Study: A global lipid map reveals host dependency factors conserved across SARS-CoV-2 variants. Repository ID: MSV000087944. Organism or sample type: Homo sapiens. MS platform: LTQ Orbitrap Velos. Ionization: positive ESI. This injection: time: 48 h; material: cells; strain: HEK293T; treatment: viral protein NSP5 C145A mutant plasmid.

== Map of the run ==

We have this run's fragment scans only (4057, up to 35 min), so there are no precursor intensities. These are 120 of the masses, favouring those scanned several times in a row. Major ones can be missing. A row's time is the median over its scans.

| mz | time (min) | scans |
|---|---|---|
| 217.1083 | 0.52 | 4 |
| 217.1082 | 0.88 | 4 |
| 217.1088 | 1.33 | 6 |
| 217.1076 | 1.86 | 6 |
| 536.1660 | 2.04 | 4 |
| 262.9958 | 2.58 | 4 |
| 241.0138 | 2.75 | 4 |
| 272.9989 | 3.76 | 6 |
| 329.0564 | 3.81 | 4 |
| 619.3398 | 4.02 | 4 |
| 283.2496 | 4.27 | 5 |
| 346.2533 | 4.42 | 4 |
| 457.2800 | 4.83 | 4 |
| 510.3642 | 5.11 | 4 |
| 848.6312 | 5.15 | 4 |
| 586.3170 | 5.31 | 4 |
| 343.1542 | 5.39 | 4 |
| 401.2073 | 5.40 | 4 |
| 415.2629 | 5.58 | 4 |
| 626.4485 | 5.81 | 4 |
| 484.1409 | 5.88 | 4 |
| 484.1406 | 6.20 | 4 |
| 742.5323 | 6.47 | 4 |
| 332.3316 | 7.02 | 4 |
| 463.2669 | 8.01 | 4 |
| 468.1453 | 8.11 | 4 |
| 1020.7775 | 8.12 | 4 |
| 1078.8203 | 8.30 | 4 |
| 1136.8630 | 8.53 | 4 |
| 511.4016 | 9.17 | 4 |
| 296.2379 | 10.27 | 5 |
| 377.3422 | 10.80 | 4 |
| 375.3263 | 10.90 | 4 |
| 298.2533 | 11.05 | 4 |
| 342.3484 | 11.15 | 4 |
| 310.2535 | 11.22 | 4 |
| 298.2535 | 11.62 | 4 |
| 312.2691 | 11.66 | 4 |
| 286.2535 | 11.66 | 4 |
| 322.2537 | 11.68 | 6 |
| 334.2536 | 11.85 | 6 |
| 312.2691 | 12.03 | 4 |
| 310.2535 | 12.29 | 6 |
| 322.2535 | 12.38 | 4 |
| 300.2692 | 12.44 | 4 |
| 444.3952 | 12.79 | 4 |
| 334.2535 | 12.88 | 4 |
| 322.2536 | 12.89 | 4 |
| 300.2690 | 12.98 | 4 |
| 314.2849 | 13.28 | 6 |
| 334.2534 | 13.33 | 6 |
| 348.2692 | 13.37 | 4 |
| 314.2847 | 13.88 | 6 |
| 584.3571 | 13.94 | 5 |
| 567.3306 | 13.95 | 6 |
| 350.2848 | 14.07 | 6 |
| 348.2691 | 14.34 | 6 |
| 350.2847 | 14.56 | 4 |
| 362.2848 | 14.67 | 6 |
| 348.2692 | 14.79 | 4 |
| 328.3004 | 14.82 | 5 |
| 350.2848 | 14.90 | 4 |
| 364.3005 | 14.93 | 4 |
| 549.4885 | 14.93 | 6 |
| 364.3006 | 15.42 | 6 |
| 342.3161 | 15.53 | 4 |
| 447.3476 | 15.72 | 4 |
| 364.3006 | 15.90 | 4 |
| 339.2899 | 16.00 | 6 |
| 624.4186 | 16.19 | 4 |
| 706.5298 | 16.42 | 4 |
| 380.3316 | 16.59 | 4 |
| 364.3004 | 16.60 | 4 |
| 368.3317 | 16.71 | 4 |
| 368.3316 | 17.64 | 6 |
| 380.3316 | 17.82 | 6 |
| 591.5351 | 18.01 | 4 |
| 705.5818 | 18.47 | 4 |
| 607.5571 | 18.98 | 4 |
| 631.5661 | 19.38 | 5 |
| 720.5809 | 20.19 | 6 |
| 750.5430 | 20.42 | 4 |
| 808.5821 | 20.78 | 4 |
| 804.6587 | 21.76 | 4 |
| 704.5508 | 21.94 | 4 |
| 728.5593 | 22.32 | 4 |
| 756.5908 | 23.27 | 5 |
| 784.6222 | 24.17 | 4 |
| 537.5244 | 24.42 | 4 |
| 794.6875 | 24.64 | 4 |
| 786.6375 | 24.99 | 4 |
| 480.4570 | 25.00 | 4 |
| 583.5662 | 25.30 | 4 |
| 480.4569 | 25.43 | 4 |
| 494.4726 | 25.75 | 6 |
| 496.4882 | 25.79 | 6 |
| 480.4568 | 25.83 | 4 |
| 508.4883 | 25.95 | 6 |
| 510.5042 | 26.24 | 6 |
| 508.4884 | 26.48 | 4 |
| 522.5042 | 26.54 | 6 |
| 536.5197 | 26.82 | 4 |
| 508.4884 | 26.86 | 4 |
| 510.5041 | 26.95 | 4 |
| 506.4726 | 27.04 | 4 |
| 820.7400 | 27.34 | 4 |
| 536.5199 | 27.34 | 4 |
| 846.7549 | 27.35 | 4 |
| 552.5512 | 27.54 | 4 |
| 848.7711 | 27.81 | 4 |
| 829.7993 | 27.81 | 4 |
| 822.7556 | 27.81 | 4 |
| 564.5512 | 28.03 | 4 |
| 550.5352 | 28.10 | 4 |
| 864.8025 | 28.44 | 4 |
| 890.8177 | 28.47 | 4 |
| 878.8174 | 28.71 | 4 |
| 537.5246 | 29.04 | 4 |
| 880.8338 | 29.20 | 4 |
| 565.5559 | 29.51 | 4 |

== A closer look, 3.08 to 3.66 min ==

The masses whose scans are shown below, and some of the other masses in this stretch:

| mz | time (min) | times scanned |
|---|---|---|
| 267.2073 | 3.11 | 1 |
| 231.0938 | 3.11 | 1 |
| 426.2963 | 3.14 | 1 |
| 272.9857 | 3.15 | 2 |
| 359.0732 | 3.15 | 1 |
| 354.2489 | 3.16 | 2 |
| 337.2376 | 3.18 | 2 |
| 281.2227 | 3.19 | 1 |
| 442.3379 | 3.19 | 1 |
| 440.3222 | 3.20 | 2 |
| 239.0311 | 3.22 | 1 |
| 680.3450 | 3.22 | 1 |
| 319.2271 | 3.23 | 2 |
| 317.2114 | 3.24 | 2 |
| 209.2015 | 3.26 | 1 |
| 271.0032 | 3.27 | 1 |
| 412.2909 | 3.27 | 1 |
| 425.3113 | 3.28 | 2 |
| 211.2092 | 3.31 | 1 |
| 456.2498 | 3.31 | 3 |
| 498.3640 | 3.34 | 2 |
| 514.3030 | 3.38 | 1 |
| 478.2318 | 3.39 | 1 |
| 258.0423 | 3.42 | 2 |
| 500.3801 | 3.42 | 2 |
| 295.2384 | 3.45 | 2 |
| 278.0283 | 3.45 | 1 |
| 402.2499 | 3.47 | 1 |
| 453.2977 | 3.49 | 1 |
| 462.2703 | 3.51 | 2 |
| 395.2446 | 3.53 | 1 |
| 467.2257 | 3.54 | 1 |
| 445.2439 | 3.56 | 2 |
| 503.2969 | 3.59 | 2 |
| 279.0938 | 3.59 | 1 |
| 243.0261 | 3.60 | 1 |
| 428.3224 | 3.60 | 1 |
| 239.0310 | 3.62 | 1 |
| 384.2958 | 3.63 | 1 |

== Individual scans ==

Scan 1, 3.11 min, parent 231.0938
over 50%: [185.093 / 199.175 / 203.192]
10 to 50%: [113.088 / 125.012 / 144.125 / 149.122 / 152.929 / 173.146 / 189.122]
Best ion formula, uncertain: C14H16OP+. This spectrum alone may not be enough to confirm it. Much of the strong signal is not assigned to this ion.

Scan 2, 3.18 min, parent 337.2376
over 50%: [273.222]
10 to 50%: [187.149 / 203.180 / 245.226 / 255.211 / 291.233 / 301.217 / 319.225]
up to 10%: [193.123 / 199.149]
C20H33O4+; most likely C20H32O4 as [M+H]+. No structure assigned.
Peak formulas, by exact mass: 301.217 = C20H29O2+ (2 H2O lost); 291.233 = C19H31O2+ (CH2O2 lost); 273.222 = C19H29O+ (CH2O2 + H2O lost); 255.211 = C19H27+; 245.226 = C18H29+ (C2H4O4 lost); 203.180 = C15H23+; 193.123 = C12H17O2+; 187.149 = C14H19+

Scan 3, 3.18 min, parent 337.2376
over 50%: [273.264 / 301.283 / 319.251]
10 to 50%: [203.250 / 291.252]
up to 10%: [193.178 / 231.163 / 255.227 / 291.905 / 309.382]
Ion formula C20H33O4+; adduct and structure open. This scan alone may not settle the call. Much of the strong signal is not assigned to this ion.

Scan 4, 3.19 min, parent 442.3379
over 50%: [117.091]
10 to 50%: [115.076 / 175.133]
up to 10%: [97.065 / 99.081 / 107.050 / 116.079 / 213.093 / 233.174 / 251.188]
[M+NH4]+ of C21H44O8, probably PPG (7), CC(O)COC(C)COC(C)COC(C)COC(C)COC(C)COC(C)CO. Likely class: Organooxygen compounds.
Peak formulas, by exact mass: 233.174 = C12H25O4+; 175.133 = C9H19O3+; 117.091 = C6H13O2+; 115.076 = C6H11O2+
Candidates for C21H44O8 [M+NH4]+, with the chance of each: 74% PPG (7), CC(O)COC(C)COC(C)COC(C)COC(C)COC(C)COC(C)CO; 4% CC(O)COCC(C)OCC(C)OCC(C)OCC(C)OCC(C)OCC(C)O; 22% none of these

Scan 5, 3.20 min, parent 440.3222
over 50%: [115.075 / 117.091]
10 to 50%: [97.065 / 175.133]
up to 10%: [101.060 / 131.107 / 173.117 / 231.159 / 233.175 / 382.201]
C21H46NO8+; most likely C21H42O8 as [M+NH4]+. No structure assigned. Likely class: Organooxygen compounds.
Peak formulas, by exact mass: 233.175 = C12H25O4+; 231.159 = C12H23O4+; 175.133 = C9H19O3+; 173.117 = C9H17O3+; 117.091 = C6H13O2+; 115.075 = C6H11O2+; 101.060 = C5H9O2+; 97.065 = C6H9O+
Candidates for C21H42O8 [M+NH4]+, with the chance of each: 13% CC(O)COC(C)COC(C)COC(C)COC(C)COC(C)COCC1CO1 (in silico); 87% none of these

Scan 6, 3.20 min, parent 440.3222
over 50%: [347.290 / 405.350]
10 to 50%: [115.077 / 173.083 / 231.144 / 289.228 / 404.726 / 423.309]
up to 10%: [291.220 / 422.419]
Ion formula C21H46NO8+; adduct and structure open. This scan alone may not settle the call. Much of the strong signal is not assigned to this ion.

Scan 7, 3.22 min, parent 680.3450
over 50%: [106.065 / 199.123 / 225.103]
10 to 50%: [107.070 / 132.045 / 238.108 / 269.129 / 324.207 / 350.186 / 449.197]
C39H46N5O6+; most likely C39H45N5O6 as [M+H]+. No structure assigned.
Peak formulas, by exact mass: 350.186 = C21H24N3O2+; 324.207 = C20H26N3O+; 269.129 = C16H17N2O2+; 238.108 = C12H16NO4+; 225.103 = C14H13N2O+; 199.123 = C13H15N2+; 132.045 = C8H6NO+; 106.065 = C7H8N+

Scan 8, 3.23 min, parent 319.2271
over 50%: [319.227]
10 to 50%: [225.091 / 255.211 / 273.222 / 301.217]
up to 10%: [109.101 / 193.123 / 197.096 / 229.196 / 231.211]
Comes out with scan 2, and together they fit one molecule, C20H32O4, as [M+H]+ there and [M+H-H2O]+ here. That would make the ion C20H31O3+.
Peak formulas, by exact mass: 319.227 = C20H31O3+ (precursor); 301.217 = C20H29O2+ (H2O lost); 273.222 = C19H29O+ (CH2O2 lost); 255.211 = C19H27+ (CH2O2 + H2O lost); 231.211 = C17H27+ (C3H4O3 lost); 229.196 = C17H25+ (C3H6O3 lost); 193.123 = C12H17O2+; 109.101 = C8H13+

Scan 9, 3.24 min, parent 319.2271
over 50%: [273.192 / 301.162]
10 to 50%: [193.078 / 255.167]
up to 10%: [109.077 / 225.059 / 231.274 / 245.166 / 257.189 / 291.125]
Elutes with scan 2, and the two masses fit one molecule, C20H32O4, as [M+H]+ there and [M+H-H2O]+ here. So this ion is probably C20H31O3+.

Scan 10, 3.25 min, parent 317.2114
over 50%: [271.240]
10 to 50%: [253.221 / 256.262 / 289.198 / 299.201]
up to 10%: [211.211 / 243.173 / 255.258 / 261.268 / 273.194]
Best ion formula, uncertain: C20H29O3+. Much of the strong signal is not assigned to this ion.

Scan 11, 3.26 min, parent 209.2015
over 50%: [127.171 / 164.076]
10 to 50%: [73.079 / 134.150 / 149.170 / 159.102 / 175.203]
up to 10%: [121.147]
Best ion formula, uncertain: C13H25N2+. This scan alone may not settle the call. Much of the strong signal is not assigned to this ion.

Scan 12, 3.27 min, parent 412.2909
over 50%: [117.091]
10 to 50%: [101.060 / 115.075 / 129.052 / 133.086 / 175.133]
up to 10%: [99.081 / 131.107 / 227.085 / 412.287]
Fragments with one fitting formula: 133.086 C6H13O3+, 131.107 C7H15O2+, 117.091 C6H13O2+, 115.075 C6H11O2+, 101.060 C5H9O2+, 99.081 C6H11O+.

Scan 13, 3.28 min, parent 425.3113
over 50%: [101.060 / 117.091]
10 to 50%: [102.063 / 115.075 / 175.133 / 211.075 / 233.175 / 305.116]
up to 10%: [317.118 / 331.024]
[M+H]+ of C21H44O8, probably PPG (7), CC(O)COC(C)COC(C)COC(C)COC(C)COC(C)COC(C)CO.
Peak formulas, by exact mass: 233.175 = C12H25O4+; 175.133 = C9H19O3+; 117.091 = C6H13O2+; 115.075 = C6H11O2+; 101.060 = C5H9O2+
Candidates for C21H44O8 [M+H]+, with the chance of each: 77% PPG (7), CC(O)COC(C)COC(C)COC(C)COC(C)COC(C)COC(C)CO; 23% none of these

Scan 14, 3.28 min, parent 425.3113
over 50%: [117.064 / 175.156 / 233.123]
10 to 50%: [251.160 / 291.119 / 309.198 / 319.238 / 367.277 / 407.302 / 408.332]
Best ion formula, uncertain: C21H45O8+. This scan alone may not settle the call. Much of the strong signal is not assigned to this ion.

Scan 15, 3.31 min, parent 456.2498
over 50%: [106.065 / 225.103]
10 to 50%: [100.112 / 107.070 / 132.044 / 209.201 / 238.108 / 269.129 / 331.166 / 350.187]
C25H34N3O5+; most likely C25H33N3O5 as [M+H]+. No structure assigned. Likely class: Benzene and substituted derivatives.
Peak formulas, by exact mass: 350.187 = C21H24N3O2+; 331.166 = C18H23N2O4+; 269.129 = C16H17N2O2+; 238.108 = C12H16NO4+; 225.103 = C14H13N2O+; 209.201 = C13H25N2+; 132.044 = C8H6NO+; 106.065 = C7H8N+; 100.112 = C6H14N+
Candidates for C25H33N3O5 [M+H]+, with the chance of each: 13% O=C(Nc1ccc(Cc2ccc(NC(=O)OCCOCCO)cc2)cc1)NC1CCCCC1 (in silico); 87% none of these

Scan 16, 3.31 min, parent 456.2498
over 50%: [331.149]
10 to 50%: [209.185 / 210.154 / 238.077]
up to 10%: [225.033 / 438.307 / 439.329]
Ion formula C25H34N3O5+; adduct and structure open. This scan alone may not settle the call. Much of the strong signal is not assigned to this ion.

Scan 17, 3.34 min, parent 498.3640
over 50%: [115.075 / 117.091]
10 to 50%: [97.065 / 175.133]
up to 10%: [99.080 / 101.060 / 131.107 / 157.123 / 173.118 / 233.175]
C24H52NO9+; most likely C24H48O9 as [M+NH4]+. No structure assigned.
Peak formulas, by exact mass: 233.175 = C12H25O4+; 175.133 = C9H19O3+; 157.123 = C9H17O2+; 117.091 = C6H13O2+; 115.075 = C6H11O2+; 101.060 = C5H9O2+; 99.080 = C6H11O+; 97.065 = C6H9O+

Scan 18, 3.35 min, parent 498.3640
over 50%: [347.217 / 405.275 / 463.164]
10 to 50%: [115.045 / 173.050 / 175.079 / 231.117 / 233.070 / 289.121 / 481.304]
Ion formula C24H52NO9+; adduct and structure open. This scan alone may not settle the call. Much of the strong signal is not assigned to this ion.

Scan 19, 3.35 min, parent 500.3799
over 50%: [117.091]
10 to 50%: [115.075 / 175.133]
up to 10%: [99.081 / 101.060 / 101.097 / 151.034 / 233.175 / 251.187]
[M+NH4]+ of C24H50O9, probably PPG (8), CC(O)COC(C)COC(C)COC(C)COC(C)COC(C)COC(C)COC(C)CO. Likely class: Organooxygen compounds.
Peak formulas, by exact mass: 233.175 = C12H25O4+; 175.133 = C9H19O3+; 117.091 = C6H13O2+; 115.075 = C6H11O2+
Candidates for C24H50O9 [M+NH4]+, with the chance of each: 77% PPG (8), CC(O)COC(C)COC(C)COC(C)COC(C)COC(C)COC(C)COC(C)CO; 5% OCCCOCCCOCCCOCCCOCCCOCCCOCCCOCCCO; 4% CC(O)COC(C)COC(C)COC(C)COCC(C)OCC(C)OCC(C)OCC(C)O; 14% none of these

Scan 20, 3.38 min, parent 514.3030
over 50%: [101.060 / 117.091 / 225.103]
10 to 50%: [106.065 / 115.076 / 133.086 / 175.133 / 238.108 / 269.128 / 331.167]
Fragments with one fitting formula: 133.086 C6H13O3+, 117.091 C6H13O2+, 115.076 C6H11O2+, 106.065 C7H8N+, 101.060 C5H9O2+. Commonly read as 133.086 (polyethylene glycol unit), though other structures fit.

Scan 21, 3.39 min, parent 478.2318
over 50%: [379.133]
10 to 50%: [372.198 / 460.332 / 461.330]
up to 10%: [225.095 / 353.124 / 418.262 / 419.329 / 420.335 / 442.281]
Comes out with scan 15, and together they fit one molecule, C25H33N3O5, as [M+H]+ there and [M+Na]+ here. That would make the ion C25H33N3NaO5+.

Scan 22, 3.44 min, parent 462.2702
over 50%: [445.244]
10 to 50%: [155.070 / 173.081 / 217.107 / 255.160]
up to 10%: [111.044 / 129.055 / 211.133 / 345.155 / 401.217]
C22H40NO9+; most likely C22H36O9 as [M+NH4]+. No structure assigned.
Peak formulas, by exact mass: 445.244 = C22H37O9+ (NH3 lost); 401.217 = C20H33O8+ (C2H7NO lost); 345.155 = C16H25O8+; 255.160 = C14H23O4+; 217.107 = C10H17O5+; 211.133 = C12H19O3+; 173.081 = C8H13O4+; 155.070 = C8H11O3+; 129.055 = C6H9O3+; 111.044 = C6H7O2+

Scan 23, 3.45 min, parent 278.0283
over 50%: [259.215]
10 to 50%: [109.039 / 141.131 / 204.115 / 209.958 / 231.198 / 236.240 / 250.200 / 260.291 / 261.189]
Ion formula C11H13NNaO2S2+; adduct and structure open. Another ion of the same compound would help confirm this. Much of the strong signal is not assigned to this ion.

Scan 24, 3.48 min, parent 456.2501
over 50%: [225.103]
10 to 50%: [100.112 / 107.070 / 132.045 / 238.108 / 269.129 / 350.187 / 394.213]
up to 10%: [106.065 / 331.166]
C25H34N3O5+; most likely C25H33N3O5 as [M+H]+. No structure assigned. Likely class: Benzene and substituted derivatives.
Peak formulas, by exact mass: 394.213 = C23H28N3O3+ (C2H6O2 lost); 350.187 = C21H24N3O2+; 331.166 = C18H23N2O4+; 269.129 = C16H17N2O2+; 238.108 = C12H16NO4+; 225.103 = C14H13N2O+; 132.045 = C8H6NO+; 107.070 = C4H11O3+; 106.065 = C7H8N+; 100.112 = C6H14N+
Candidates for C25H33N3O5 [M+H]+, with the chance of each: 13% O=C(Nc1ccc(Cc2ccc(NC(=O)OCCOCCO)cc2)cc1)NC1CCCCC1 (in silico); 87% none of these

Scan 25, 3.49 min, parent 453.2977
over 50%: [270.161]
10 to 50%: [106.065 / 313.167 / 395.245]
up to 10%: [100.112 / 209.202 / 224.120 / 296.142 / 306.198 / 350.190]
Fragments with one fitting formula: 106.065 C7H8N+, 100.112 C6H14N+.

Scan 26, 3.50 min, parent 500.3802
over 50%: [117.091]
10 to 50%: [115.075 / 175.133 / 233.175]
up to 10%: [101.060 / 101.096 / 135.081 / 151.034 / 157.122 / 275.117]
[M+NH4]+ of C24H50O9, probably PPG (8), CC(O)COC(C)COC(C)COC(C)COC(C)COC(C)COC(C)COC(C)CO. Likely class: Organooxygen compounds.
Peak formulas, by exact mass: 233.175 = C12H25O4+; 175.133 = C9H19O3+; 135.081 = C9H11O+; 117.091 = C6H13O2+; 115.075 = C6H11O2+
Candidates for C24H50O9 [M+NH4]+, with the chance of each: 75% PPG (8), CC(O)COC(C)COC(C)COC(C)COC(C)COC(C)COC(C)COC(C)CO; 5% OCCCOCCCOCCCOCCCOCCCOCCCOCCCOCCCO; 4% CC(O)COC(C)COC(C)COC(C)COCC(C)OCC(C)OCC(C)OCC(C)O; 16% none of these

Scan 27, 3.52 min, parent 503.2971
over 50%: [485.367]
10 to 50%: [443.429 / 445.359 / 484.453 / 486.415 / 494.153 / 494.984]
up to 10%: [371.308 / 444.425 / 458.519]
Best ion formula, uncertain: C24H43N2O9+. Another ion of the same compound would help confirm this. Much of the strong signal is not assigned to this ion.

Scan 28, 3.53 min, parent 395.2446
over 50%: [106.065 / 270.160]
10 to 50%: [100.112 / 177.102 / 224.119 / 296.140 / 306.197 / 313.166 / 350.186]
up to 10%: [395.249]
Formula candidates: C23H31N4O2+, score 0.85. The first would be C23H30N4O2 as [M+H]+. Under C23H31N4O2+: peaks explained: 350.186 C21H24N3O2+, 313.166 C17H21N4O2+, 306.197 C20H24N3+, 296.140 C17H18N3O2+, 270.160 C16H20N3O+, 224.119 C14H14N3+, 177.102 C10H13N2O+, 106.065 C7H8N+, 100.112 C6H14N+. Losses from the precursor: C2H7N to 350.186.

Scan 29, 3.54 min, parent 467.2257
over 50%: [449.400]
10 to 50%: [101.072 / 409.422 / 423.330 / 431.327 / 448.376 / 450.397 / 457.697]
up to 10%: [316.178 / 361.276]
Comes out with scan 22, and together they fit one molecule, C22H36O9, as [M+NH4]+ there and [M+Na]+ here. The ion is then C22H36NaO9+.

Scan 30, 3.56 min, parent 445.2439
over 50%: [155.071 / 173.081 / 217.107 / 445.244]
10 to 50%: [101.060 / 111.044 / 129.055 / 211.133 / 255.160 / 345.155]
Elutes with scan 22, and together they fit one molecule, C22H36O9, as [M+NH4]+ there and [M+H]+ here. The ion is then C22H37O9+.
Peak formulas, by exact mass: 445.244 = C22H37O9+ (precursor); 345.155 = C16H25O8+; 255.160 = C14H23O4+; 217.107 = C10H17O5+; 211.133 = C12H19O3+; 173.081 = C8H13O4+; 155.071 = C8H11O3+; 129.055 = C6H9O3+; 111.044 = C6H7O2+; 101.060 = C5H9O2+

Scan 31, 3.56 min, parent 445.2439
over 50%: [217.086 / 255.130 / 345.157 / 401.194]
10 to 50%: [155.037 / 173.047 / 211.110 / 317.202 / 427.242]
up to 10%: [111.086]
Elutes with scan 22, and together they fit one molecule, C22H36O9, as [M+NH4]+ there and [M+H]+ here. That would make the ion C22H37O9+.

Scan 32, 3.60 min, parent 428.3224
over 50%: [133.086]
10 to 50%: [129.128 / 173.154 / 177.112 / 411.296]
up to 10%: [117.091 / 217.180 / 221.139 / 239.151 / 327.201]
Tentatively CCCCCCOCCOCCOCCOCCOCCOCCOCCO (C20H42O8, [M+NH4]+). Likely class: Organooxygen compounds.
Peak formulas, by exact mass: 411.296 = C20H43O8+ (NH3 lost); 327.201 = C14H31O8+; 221.139 = C10H21O5+; 217.180 = C12H25O3+; 177.112 = C8H17O4+; 173.154 = C10H21O2+; 133.086 = C6H13O3+; 129.128 = C8H17O+; 117.091 = C6H13O2+
Candidates for C20H42O8 [M+NH4]+, with the chance of each: 51% CCCCCCOCCOCCOCCOCCOCCOCCOCCO; 10% CCC(C)CCOCCOCCOCCOCCOCCOCCOCCO; 6% CC(C)(C)CCOCCOCCOCCOCCOCCOCCOCCO; 3% CCCC(C)COCCOCCOCCOCCOCCOCCOCCO; 30% none of these

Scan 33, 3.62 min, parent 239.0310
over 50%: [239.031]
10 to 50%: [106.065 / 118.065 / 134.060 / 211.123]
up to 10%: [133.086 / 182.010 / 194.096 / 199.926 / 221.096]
Unassigned.

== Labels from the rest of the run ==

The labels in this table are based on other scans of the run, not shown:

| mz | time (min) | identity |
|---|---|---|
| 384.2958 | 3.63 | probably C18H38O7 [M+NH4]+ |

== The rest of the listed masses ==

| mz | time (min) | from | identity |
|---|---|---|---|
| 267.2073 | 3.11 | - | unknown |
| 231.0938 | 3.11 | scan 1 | tentatively C14H16OP+ (the spectrum may be mixed) |
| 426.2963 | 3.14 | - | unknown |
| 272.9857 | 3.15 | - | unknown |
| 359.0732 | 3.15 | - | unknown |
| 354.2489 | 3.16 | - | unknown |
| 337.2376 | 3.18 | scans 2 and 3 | probably C20H32O4 [M+H]+ |
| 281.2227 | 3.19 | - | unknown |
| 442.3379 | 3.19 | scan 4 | likely PPG (7), C21H44O8 [M+NH4]+, usually a lab contaminant |
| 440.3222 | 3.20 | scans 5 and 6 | probably C21H42O8 [M+NH4]+ |
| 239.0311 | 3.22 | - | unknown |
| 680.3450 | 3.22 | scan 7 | probably C39H45N5O6 [M+H]+ |
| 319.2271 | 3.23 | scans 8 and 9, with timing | probably [M+H-H2O]+ of the molecule that gives 337.2376 (C20H32O4) |
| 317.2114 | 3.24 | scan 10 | tentatively C20H29O3+ (the spectrum may be mixed) |
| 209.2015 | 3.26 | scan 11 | tentatively C13H25N2+ (the spectrum may be mixed) |
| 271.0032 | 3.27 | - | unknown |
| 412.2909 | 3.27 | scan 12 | unknown |
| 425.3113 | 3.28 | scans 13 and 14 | likely PPG (7), C21H44O8 [M+H]+, usually a lab contaminant |
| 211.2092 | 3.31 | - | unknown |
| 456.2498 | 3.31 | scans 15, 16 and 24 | probably C25H33N3O5 [M+H]+ |
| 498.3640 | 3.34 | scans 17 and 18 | probably C24H48O9 [M+NH4]+ |
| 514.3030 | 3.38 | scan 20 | unknown |
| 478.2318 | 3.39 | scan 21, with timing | probably [M+Na]+ of the molecule that gives 456.2498 (C25H33N3O5) |
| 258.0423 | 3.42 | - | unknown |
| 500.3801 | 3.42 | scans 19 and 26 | likely PPG (8), C24H50O9 [M+NH4]+, usually a lab contaminant |
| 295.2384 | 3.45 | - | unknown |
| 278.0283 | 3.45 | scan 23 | probably C11H13NNaO2S2+ (the spectrum may be mixed) |
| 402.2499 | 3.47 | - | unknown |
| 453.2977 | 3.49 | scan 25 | unknown |
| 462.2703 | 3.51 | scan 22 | probably C22H36O9 [M+NH4]+ |
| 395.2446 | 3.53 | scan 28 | unknown |
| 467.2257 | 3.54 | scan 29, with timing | probably [M+Na]+ of the molecule that gives 462.2703 (C22H36O9) |
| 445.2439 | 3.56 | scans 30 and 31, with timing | probably [M+H]+ of the molecule that gives 462.2703 (C22H36O9) |
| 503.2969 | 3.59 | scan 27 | tentatively C24H43N2O9+ (the spectrum may be mixed) |
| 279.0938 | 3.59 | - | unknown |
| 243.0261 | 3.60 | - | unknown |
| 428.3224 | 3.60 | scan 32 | tentatively CCCCCCOCCOCCOCCOCCOCCOCCOCCO, C20H42O8 [M+NH4]+, usually a lab contaminant |
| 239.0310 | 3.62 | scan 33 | unknown |

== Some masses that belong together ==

- At 3.18 min, 2 masses probably come from one molecule, C20H32O4: 337.2376 [M+H]+ and 319.2271 [M+H-H2O]+.
- At 3.31 min, 2 masses probably come from one molecule, C25H33N3O5: 456.2498 [M+H]+ and 478.2318 [M+Na]+.
- At 3.51 min, 3 masses probably come from one molecule, C22H36O9: 462.2703 [M+NH4]+, 445.2439 [M+H]+ and 467.2257 [M+Na]+.